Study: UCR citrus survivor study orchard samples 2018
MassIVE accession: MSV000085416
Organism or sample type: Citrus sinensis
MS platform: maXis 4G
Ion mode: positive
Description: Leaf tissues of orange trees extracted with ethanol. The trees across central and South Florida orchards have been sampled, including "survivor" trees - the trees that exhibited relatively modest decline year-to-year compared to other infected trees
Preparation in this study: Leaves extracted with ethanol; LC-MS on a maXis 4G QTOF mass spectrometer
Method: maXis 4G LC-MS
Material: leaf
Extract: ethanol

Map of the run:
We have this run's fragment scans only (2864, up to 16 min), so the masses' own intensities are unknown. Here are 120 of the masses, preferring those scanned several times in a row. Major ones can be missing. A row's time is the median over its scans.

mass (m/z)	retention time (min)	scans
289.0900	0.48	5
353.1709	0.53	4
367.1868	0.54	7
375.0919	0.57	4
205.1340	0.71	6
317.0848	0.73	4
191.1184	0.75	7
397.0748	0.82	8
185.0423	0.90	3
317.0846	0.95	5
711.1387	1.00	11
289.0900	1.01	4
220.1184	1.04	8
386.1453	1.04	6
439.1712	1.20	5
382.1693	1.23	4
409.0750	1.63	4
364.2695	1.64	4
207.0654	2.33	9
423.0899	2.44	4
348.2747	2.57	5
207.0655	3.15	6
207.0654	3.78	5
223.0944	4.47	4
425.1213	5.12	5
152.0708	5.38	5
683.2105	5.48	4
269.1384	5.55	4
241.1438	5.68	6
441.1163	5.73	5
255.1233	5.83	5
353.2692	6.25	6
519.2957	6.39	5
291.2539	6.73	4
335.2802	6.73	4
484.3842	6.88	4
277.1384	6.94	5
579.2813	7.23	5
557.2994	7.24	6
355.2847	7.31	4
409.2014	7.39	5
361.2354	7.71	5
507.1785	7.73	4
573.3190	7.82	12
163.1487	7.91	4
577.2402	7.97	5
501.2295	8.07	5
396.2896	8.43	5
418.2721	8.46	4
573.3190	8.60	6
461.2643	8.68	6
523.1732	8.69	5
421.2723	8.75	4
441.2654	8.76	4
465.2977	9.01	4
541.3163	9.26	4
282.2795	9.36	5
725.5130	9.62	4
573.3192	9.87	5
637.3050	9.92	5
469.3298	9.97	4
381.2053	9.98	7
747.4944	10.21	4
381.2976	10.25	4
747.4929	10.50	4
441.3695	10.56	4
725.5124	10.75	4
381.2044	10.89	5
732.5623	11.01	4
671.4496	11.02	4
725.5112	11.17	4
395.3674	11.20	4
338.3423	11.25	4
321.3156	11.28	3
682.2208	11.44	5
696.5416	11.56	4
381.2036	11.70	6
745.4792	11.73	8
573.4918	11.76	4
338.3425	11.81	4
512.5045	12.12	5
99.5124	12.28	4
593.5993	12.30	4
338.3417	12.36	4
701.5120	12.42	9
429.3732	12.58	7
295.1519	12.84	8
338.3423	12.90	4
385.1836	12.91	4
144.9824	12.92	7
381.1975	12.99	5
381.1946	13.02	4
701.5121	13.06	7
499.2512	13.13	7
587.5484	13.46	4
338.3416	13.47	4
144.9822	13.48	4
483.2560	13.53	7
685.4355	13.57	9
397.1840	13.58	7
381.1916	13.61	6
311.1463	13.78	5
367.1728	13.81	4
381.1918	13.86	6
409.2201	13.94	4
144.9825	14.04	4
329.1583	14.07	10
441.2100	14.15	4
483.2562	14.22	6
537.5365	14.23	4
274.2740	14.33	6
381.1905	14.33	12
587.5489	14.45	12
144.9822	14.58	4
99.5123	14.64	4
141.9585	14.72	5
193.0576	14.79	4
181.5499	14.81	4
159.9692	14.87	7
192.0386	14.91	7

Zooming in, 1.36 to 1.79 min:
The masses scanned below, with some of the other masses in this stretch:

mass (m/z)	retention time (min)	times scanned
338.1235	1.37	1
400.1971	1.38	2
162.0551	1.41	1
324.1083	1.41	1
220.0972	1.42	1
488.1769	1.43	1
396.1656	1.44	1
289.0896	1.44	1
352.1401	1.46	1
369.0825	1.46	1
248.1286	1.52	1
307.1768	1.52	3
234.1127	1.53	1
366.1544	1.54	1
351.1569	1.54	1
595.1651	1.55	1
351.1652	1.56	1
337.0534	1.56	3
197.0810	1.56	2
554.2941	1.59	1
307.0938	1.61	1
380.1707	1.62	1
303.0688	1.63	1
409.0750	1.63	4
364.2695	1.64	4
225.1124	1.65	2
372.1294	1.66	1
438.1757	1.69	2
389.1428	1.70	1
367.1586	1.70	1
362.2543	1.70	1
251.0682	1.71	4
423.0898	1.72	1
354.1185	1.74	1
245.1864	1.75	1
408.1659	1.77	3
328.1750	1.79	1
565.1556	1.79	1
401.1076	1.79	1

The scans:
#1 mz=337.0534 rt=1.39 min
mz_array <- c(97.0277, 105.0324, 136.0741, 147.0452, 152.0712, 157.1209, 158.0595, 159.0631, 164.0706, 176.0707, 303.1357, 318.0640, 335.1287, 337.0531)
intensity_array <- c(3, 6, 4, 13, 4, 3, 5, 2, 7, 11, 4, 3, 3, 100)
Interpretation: Best ion formula, uncertain: C13H14NaO9+. Another ion of the same compound would help confirm this.

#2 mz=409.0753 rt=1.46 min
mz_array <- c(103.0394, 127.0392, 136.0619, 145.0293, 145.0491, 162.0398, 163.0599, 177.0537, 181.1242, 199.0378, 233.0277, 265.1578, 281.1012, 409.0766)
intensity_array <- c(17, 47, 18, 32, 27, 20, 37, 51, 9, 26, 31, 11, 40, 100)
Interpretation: The ion is C16H18NaO11+. Likely class: Organooxygen compounds. A better scan would help confirm this.
Peak formulas, by exact mass: 409.0766 C16H18NaO11+ precursor | 281.1012 C14H17O6+ (C2HNaO5 lost) | 233.0277 C6H10NaO8+ (C10H8O3 lost) | 163.0599 C6H11O5+ | 145.0491 C6H9O4+ | 145.0293 C9H5O2+ | 127.0392 C6H7O3+ | 103.0394 C4H7O3+

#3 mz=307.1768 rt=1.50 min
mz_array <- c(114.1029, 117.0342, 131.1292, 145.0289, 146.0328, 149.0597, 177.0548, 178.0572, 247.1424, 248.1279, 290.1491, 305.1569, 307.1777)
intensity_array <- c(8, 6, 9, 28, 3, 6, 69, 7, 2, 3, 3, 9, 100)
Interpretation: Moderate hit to Feruloyl agmatine, COc1cc(C=CC(=O)NCCCCN=C(N)N)ccc1O; C15H22N4O3 as [M+H]+. The formula is firmer than the structure. Class: Phenylpropanoids and polyketides / Cinnamic acids and derivatives.
Peak formulas, by exact mass: 307.1777 C15H23N4O3+ precursor | 290.1491 C15H20N3O3+ (NH3 lost) | 248.1279 C14H18NO3+ (CH5N3 lost) | 177.0548 C10H9O3+ (C5H14N4 lost) | 149.0597 C9H9O2+ (C6H14N4O lost) | 145.0289 C9H5O2+ (C6H18N4O lost) | 131.1292 C5H15N4+ (C10H8O3 lost) | 117.0342 C8H5O+ (C7H18N4O2 lost) | 114.1029 C5H12N3+ (C10H11NO3 lost)

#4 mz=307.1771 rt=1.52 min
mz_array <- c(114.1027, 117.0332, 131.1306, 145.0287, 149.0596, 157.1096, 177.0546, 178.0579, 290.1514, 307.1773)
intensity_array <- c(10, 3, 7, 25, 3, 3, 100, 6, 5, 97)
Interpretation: [M+H]+ of C15H22N4O3, probably Feruloyl agmatine, COc1cc(C=CC(=O)NCCCCNC(=N)N)ccc1O. Likely class: Cinnamic acids and derivatives.
Chance of each structure for C15H22N4O3 [M+H]+: Feruloyl agmatine, COc1cc(C=CC(=O)NCCCCNC(=N)N)ccc1O, p=76% | not listed, p=24%
Peak formulas, by exact mass: 307.1773 C15H23N4O3+ precursor | 290.1514 C15H20N3O3+ (NH3 lost) | 177.0546 C10H9O3+ feruloyl acylium | 145.0287 C9H5O2+ (C6H18N4O lost) | 114.1027 C5H12N3+ (C10H11NO3 lost)

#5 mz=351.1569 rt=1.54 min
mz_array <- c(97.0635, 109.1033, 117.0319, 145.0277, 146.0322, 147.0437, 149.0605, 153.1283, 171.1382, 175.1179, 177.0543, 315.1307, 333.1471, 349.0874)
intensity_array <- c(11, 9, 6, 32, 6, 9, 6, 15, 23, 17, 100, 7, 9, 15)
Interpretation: Low-mass fragments fit 171.1382 C10H19O2+.

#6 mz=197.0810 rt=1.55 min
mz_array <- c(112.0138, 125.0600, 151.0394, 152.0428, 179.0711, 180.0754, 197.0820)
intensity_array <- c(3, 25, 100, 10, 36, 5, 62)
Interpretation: Tentatively beta-Hydroxypropiovanillone, COc1cc(C(=O)CCO)ccc1O (C10H12O4, [M+H]+). Likely class: Organooxygen compounds.
Chance of each structure for C10H12O4 [M+H]+: beta-Hydroxypropiovanillone, COc1cc(C(=O)CCO)ccc1O, p=57% | 3-hydroxy-1-(3-hydroxy-4-methoxyphenyl)propan-1-one, COc1ccc(C(=O)CCO)cc1O, p=3% | not listed, p=40%
Peak formulas, by exact mass: 197.0820 C10H13O4+ precursor | 179.0711 C10H11O3+ (H2O lost) | 151.0394 C8H7O3+ (C2H6O lost) | 125.0600 C7H9O2+ (C3H4O2 lost)

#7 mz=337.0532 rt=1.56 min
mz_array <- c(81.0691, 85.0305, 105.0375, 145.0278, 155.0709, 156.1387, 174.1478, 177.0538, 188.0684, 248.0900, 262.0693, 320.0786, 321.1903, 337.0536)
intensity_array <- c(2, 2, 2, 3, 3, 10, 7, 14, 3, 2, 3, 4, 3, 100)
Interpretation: Best ion formula, uncertain: C13H14NaO9+. Another ion of the same compound would help confirm this.

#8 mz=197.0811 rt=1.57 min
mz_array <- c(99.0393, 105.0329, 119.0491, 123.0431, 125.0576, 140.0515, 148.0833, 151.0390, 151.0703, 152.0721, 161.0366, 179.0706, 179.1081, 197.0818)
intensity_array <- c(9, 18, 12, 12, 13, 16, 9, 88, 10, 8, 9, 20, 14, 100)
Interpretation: Likely formula C10H12O4 ([M+H]+, ion C10H13O4+).
Peak formulas, by exact mass: 197.0818 C10H13O4+ precursor | 179.0706 C10H11O3+ (H2O lost) | 151.0390 C8H7O3+ (C2H6O lost) | 119.0491 C8H7O+ (C2H6O3 lost) | 105.0329 C7H5O+ (C3H8O3 lost)

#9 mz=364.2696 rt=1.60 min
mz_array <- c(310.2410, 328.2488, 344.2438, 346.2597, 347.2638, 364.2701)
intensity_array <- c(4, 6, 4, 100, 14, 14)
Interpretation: Likely formula C18H37NO6 ([M+H]+, ion C18H38NO6+).
Chance of each structure for C18H37NO6 [M+H]+: OCCCC(O)CCCCCCCCC(O)C1NC(CO)C(O)C1O, p=11% | OCCCC(O)C(O)CCCCCCCCC1NC(CO)C(O)C1O, p=4% | OCCCCC(O)CCCCCCCC(O)C1NC(CO)C(O)C1O (in silico), p=4% | not listed, p=81%
Peak formulas, by exact mass: 364.2701 C18H38NO6+ precursor | 346.2597 C18H36NO5+ (H2O lost) | 328.2488 C18H34NO4+ (2 H2O lost)

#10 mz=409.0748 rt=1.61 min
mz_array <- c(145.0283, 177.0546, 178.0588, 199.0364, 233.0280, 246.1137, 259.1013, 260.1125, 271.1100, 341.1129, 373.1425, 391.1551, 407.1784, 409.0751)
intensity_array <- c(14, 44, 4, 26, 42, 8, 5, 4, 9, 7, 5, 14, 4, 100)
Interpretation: Likely O-Feruloylgalactaric acid, COc1cc(C=CC(=O)OC(C(=O)O)C(O)C(O)C(O)C(=O)O)ccc1O or a close isomer (C16H18O11, [M+Na]+). A better scan would help confirm this.
Chance of each structure for C16H18O11 [M+Na]+: O-Feruloylgalactaric acid, COc1cc(C=CC(=O)OC(C(=O)O)C(O)C(O)C(O)C(=O)O)ccc1O, p=47% | not listed, p=53%
Peak formulas, by exact mass: 409.0751 C16H18NaO11+ precursor | 233.0280 C6H10NaO8+ (C10H8O3 lost) | 199.0364 C10H8NaO3+ | 177.0546 C10H9O3+ | 145.0283 C9H5O2+

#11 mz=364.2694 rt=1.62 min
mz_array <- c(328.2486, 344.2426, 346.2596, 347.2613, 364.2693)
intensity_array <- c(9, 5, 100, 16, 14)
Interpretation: Likely formula C18H37NO6 ([M+H]+, ion C18H38NO6+).
Chance of each structure for C18H37NO6 [M+H]+: OCCCC(O)CCCCCCCCC(O)C1NC(CO)C(O)C1O, p=11% | OCCCC(O)C(O)CCCCCCCCC1NC(CO)C(O)C1O, p=4% | OCCCCC(O)CCCCCCCC(O)C1NC(CO)C(O)C1O (in silico), p=4% | not listed, p=81%
Peak formulas, by exact mass: 364.2693 C18H38NO6+ precursor | 346.2596 C18H36NO5+ (H2O lost) | 328.2486 C18H34NO4+ (2 H2O lost)

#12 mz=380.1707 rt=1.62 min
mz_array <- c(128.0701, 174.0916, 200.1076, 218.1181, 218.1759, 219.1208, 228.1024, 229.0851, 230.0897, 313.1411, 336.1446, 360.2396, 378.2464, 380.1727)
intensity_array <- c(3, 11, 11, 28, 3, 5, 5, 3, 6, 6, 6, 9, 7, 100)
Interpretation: Best ion formula, uncertain: C19H26NO7+.
Peak formulas, by exact mass: 380.1727 C19H26NO7+ precursor | 336.1446 C17H22NO6+ (C2H4O lost) | 229.0851 C14H13O3+ (C5H13NO4 lost) | 228.1024 C14H14NO2+ (C5H12O5 lost) | 218.1181 C13H16NO2+ (C6H10O5 lost) | 200.1076 C13H14NO+ (C6H12O6 lost) | 174.0916 C11H12NO+ | 128.0701 C6H10NO2+

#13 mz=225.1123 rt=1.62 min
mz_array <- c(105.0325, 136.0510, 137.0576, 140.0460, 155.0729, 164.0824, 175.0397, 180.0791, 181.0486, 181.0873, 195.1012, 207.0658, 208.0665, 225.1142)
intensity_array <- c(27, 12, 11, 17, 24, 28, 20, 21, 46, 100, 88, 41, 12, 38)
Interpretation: Best ion formula, uncertain: C12H17O4+.

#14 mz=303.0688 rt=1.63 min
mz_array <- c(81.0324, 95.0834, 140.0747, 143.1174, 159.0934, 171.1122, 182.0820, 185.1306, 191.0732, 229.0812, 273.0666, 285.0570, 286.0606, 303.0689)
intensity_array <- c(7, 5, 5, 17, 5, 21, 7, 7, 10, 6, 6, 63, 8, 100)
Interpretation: No confident match or formula.

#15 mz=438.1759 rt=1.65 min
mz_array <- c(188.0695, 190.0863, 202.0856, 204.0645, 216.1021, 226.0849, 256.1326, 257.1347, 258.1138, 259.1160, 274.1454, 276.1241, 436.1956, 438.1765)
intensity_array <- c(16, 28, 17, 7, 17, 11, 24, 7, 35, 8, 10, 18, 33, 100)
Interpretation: Best ion formula, uncertain: C21H28NO9+.
Peak formulas, by exact mass: 438.1765 C21H28NO9+ precursor | 276.1241 C15H18NO4+ (C6H10O5 lost) | 258.1138 C15H16NO3+ (C6H12O6 lost) | 256.1326 C16H18NO2+ (C5H10O7 lost) | 216.1021 C13H14NO2+ | 202.0856 C12H12NO2+ | 190.0863 C11H12NO2+

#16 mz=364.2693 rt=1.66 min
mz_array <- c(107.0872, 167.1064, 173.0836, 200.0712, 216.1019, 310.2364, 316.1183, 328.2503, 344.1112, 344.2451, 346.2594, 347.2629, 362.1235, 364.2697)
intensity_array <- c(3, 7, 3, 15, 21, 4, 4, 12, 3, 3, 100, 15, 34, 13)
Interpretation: Likely formula C18H37NO6 ([M+H]+, ion C18H38NO6+). A better scan would help confirm this.
Peak formulas, by exact mass: 364.2697 C18H38NO6+ precursor | 346.2594 C18H36NO5+ (H2O lost) | 167.1064 C10H15O2+

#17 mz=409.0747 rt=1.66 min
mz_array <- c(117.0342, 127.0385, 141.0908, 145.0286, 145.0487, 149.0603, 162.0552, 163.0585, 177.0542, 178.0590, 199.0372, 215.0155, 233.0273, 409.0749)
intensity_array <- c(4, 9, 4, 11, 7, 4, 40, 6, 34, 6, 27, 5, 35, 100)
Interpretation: The ion is C16H18NaO11+. Likely class: Organooxygen compounds.
Peak formulas, by exact mass: 409.0749 C16H18NaO11+ precursor | 233.0273 C6H10NaO8+ (C10H8O3 lost) | 215.0155 C6H8NaO7+ (C10H10O4 lost) | 199.0372 C10H8NaO3+ | 177.0542 C10H9O3+ | 149.0603 C9H9O2+ | 145.0487 C6H9O4+ | 145.0286 C9H5O2+ | 141.0908 C8H13O2+ | 127.0385 C6H7O3+ | 117.0342 C8H5O+

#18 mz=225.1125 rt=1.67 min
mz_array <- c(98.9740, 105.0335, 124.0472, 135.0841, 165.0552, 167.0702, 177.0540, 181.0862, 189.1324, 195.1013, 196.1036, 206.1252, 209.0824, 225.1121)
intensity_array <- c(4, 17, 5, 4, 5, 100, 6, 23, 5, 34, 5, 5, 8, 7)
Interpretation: The ion is C12H17O4+.
Chance of each structure for C12H16O4 [M+H]+: CCOc1cc(C2OCC(C)O2)ccc1O, p=18% | syringylacetone, COc1cc(CCC(C)=O)cc(OC)c1O, p=13% | not listed, p=69%
Peak formulas, by exact mass: 225.1121 C12H17O4+ precursor | 195.1013 C11H15O3+ (CH2O lost) | 181.0862 C10H13O3+ (C2H4O lost) | 177.0540 C10H9O3+ | 167.0702 C9H11O3+ (C3H6O lost) | 165.0552 C9H9O3+ (C3H8O lost) | 105.0335 C7H5O+ (C5H12O3 lost)

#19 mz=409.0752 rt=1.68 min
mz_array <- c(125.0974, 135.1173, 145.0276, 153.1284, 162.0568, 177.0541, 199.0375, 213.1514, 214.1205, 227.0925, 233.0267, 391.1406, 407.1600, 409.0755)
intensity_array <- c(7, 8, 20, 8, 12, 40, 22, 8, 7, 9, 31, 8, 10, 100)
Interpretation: Best ion formula, uncertain: C16H18NaO11+.
Chance of each structure for C16H18O11 [M+Na]+: O-Feruloylgalactaric acid, COc1cc(C=CC(=O)OC(C(=O)O)C(O)C(O)C(O)C(=O)O)ccc1O, p=20% | not listed, p=80%
Peak formulas, by exact mass: 409.0755 C16H18NaO11+ precursor | 233.0267 C6H10NaO8+ (C10H8O3 lost) | 227.0925 C11H15O5+ (C5H3NaO6 lost) | 199.0375 C10H8NaO3+ | 177.0541 C10H9O3+ | 145.0276 C9H5O2+ | 135.1173 C10H15+

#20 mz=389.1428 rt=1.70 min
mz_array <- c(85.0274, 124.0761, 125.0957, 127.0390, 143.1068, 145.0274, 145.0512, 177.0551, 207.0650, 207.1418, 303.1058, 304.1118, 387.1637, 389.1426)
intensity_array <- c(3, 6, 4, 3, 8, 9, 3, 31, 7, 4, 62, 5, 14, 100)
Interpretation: Likely formula C15H26O10 ([M+Na]+, ion C15H26NaO10+).
Peak formulas, by exact mass: 389.1426 C15H26NaO10+ precursor | 303.1058 C11H20NaO8+ (C4H6O2 lost) | 207.0650 C11H11O4+ | 177.0551 C10H9O3+ | 143.1068 C8H15O2+ | 127.0390 C6H7O3+ | 125.0957 C8H13O+

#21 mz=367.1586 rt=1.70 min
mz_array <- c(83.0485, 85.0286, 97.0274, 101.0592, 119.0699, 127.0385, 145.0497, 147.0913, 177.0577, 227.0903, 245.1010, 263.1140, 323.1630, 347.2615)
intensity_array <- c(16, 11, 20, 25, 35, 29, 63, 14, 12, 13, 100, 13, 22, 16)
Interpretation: Low-mass fragments fit 147.0913 C9H11N2+, 119.0699 C5H11O3+, 85.0286 C4H5O2+.

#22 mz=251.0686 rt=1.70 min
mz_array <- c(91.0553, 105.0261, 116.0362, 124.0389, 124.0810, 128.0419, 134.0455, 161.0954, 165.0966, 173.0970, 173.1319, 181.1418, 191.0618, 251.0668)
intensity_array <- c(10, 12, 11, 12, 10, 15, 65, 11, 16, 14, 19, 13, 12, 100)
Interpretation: Best ion formula, uncertain: C14H12NaO3+. A better scan would help confirm this. Much of the strong signal is not assigned to this ion.

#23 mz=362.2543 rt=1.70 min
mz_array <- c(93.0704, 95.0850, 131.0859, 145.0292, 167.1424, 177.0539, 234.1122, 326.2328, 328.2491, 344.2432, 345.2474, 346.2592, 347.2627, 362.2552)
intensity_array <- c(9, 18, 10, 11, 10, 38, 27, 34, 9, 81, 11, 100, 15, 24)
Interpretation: Best ion formula, uncertain: C18H36NO6+.
Chance of each structure for C18H35NO6 [M+H]+: Broussonetine E, O=C(CCCO)CCCCCCCCC(O)C1NC(CO)C(O)C1O, p=10% | Broussonetine F, O=C(CCCCO)CCCCCCCC(O)C1NC(CO)C(O)C1O, p=9% | not listed, p=81%
Peak formulas, by exact mass: 362.2552 C18H36NO6+ precursor | 344.2432 C18H34NO5+ (H2O lost) | 326.2328 C18H32NO4+ (2 H2O lost) | 177.0539 C10H9O3+ | 167.1424 C11H19O+ (C7H17NO5 lost) | 145.0292 C9H5O2+ | 131.0859 C10H11+ | 95.0850 C7H11+ | 93.0704 C7H9+

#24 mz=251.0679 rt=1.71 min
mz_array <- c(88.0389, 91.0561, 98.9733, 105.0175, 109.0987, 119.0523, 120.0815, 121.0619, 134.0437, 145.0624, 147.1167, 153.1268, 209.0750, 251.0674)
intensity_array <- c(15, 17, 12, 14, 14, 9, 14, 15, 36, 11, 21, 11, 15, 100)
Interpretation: Low-mass fragments fit 120.0815 C8H10N+, 88.0389 C3H6NO2+.

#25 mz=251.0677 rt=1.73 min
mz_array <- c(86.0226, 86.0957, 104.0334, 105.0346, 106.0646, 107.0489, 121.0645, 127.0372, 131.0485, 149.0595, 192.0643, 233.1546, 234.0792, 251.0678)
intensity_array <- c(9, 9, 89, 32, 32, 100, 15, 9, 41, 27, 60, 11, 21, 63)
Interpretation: Best ion formula, uncertain: C14H12NaO3+. A better scan would help confirm this.

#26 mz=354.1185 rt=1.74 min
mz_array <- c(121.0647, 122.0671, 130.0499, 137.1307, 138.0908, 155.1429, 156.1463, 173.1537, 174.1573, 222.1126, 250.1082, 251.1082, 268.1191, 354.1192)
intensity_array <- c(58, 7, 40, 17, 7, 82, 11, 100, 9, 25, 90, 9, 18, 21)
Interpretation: Best ion formula, uncertain: C16H20NO8+. Another ion of the same compound would help confirm this.
Peak formulas, by exact mass: 354.1192 C16H20NO8+ precursor | 268.1191 C13H18NO5+ (C3H2O3 lost) | 250.1082 C13H16NO4+ (C3H4O4 lost) | 222.1126 C12H16NO3+ (C4H4O5 lost) | 138.0908 C8H12NO+ | 130.0499 C5H8NO3+ | 121.0647 C8H9O+

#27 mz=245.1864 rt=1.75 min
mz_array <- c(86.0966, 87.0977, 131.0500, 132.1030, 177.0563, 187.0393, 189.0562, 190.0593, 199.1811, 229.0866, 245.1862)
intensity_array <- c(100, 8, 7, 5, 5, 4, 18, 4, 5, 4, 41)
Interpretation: Likely formula C12H24N2O3 ([M+H]+, ion C12H25N2O3+). A better scan would help confirm this.
Chance of each structure for C12H24N2O3 [M+H]+: Leucylleucine, CC(C)CC(N)C(=O)NC(CC(C)C)C(=O)O, p=23% | H-Leu-Ile-OH, CCC(C)C(NC(=O)C(N)CC(C)C)C(=O)O, p=10% | H-Ile-Leu-OH, CCC(C)C(N)C(=O)NC(CC(C)C)C(=O)O, p=5% | Isoleucylisoleucine, CCC(C)C(N)C(=O)NC(C(=O)O)C(C)CC, p=3% | not listed, p=59%
Peak formulas, by exact mass: 245.1862 C12H25N2O3+ precursor | 199.1811 C11H23N2O+ (CH2O2 lost) | 132.1030 C6H14NO2+ (C6H11NO lost) | 131.0500 C9H7O+ | 86.0966 C5H12N+ (C7H13NO3 lost)

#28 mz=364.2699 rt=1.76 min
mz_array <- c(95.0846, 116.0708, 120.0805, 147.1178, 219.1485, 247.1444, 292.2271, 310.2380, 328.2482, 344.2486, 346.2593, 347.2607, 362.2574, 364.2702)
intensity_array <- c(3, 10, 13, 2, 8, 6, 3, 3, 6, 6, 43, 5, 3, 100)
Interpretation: Likely formula C18H37NO6 ([M+H]+, ion C18H38NO6+). A better scan would help confirm this.
Chance of each structure for C18H37NO6 [M+H]+: OCCCC(O)CCCCCCCCC(O)C1NC(CO)C(O)C1O, p=10% | OCCCC(O)C(O)CCCCCCCCC1NC(CO)C(O)C1O, p=4% | OCCCCC(O)CCCCCCCC(O)C1NC(CO)C(O)C1O (in silico), p=4% | not listed, p=82%
Peak formulas, by exact mass: 364.2702 C18H38NO6+ precursor | 346.2593 C18H36NO5+ (H2O lost) | 328.2482 C18H34NO4+ (2 H2O lost) | 310.2380 C18H32NO3+ (3 H2O lost) | 292.2271 C18H30NO2+ | 147.1178 C11H15+ | 120.0805 C8H10N+ | 116.0708 C5H10NO2+ | 95.0846 C7H11+

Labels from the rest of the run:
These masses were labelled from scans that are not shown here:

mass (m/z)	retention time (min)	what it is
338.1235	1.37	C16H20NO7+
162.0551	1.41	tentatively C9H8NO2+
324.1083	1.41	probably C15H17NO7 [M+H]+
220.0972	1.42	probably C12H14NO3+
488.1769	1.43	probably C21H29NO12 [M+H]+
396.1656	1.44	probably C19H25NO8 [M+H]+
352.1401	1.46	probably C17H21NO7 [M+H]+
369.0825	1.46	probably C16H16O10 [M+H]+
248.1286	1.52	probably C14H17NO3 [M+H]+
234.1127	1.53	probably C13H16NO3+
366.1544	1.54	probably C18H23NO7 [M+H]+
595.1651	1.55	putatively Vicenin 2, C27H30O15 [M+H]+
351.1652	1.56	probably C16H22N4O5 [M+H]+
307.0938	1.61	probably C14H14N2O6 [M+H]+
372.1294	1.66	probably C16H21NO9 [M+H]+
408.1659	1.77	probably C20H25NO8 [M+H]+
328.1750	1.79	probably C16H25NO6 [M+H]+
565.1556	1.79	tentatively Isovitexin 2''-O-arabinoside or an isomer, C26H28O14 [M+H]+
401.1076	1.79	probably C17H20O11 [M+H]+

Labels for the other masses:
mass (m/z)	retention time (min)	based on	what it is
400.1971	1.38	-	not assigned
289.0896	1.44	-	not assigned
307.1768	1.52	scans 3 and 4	likely Feruloyl agmatine, C15H22N4O3 [M+H]+
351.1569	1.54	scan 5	not assigned
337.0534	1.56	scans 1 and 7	tentatively C13H14NaO9+
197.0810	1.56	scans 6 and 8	tentatively beta-Hydroxypropiovanillone, C10H12O4 [M+H]+
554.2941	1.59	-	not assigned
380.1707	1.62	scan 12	tentatively C19H26NO7+
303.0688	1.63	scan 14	not assigned
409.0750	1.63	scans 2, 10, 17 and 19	likely O-Feruloylgalactaric acid or an isomer, C16H18O11 [M+Na]+
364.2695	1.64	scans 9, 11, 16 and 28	probably C18H37NO6 [M+H]+
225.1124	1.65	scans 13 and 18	tentatively C12H17O4+
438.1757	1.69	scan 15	tentatively C21H28NO9+
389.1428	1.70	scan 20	probably C15H26O10 [M+Na]+
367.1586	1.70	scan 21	not assigned
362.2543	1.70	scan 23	tentatively C18H36NO6+
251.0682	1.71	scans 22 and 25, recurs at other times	tentatively C14H12NaO3+ (the spectrum may be mixed) (perhaps background, or a peak's tail)
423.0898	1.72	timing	probably [M+Na]+ of the molecule that gives 401.1076 (C17H20O11)
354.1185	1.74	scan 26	tentatively C16H20NO8+
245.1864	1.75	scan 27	probably C12H24N2O3 [M+H]+

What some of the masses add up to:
- At 1.79 min, 2 masses probably come from one molecule, C17H20O11: 401.1076 [M+H]+ and 423.0898 [M+Na]+.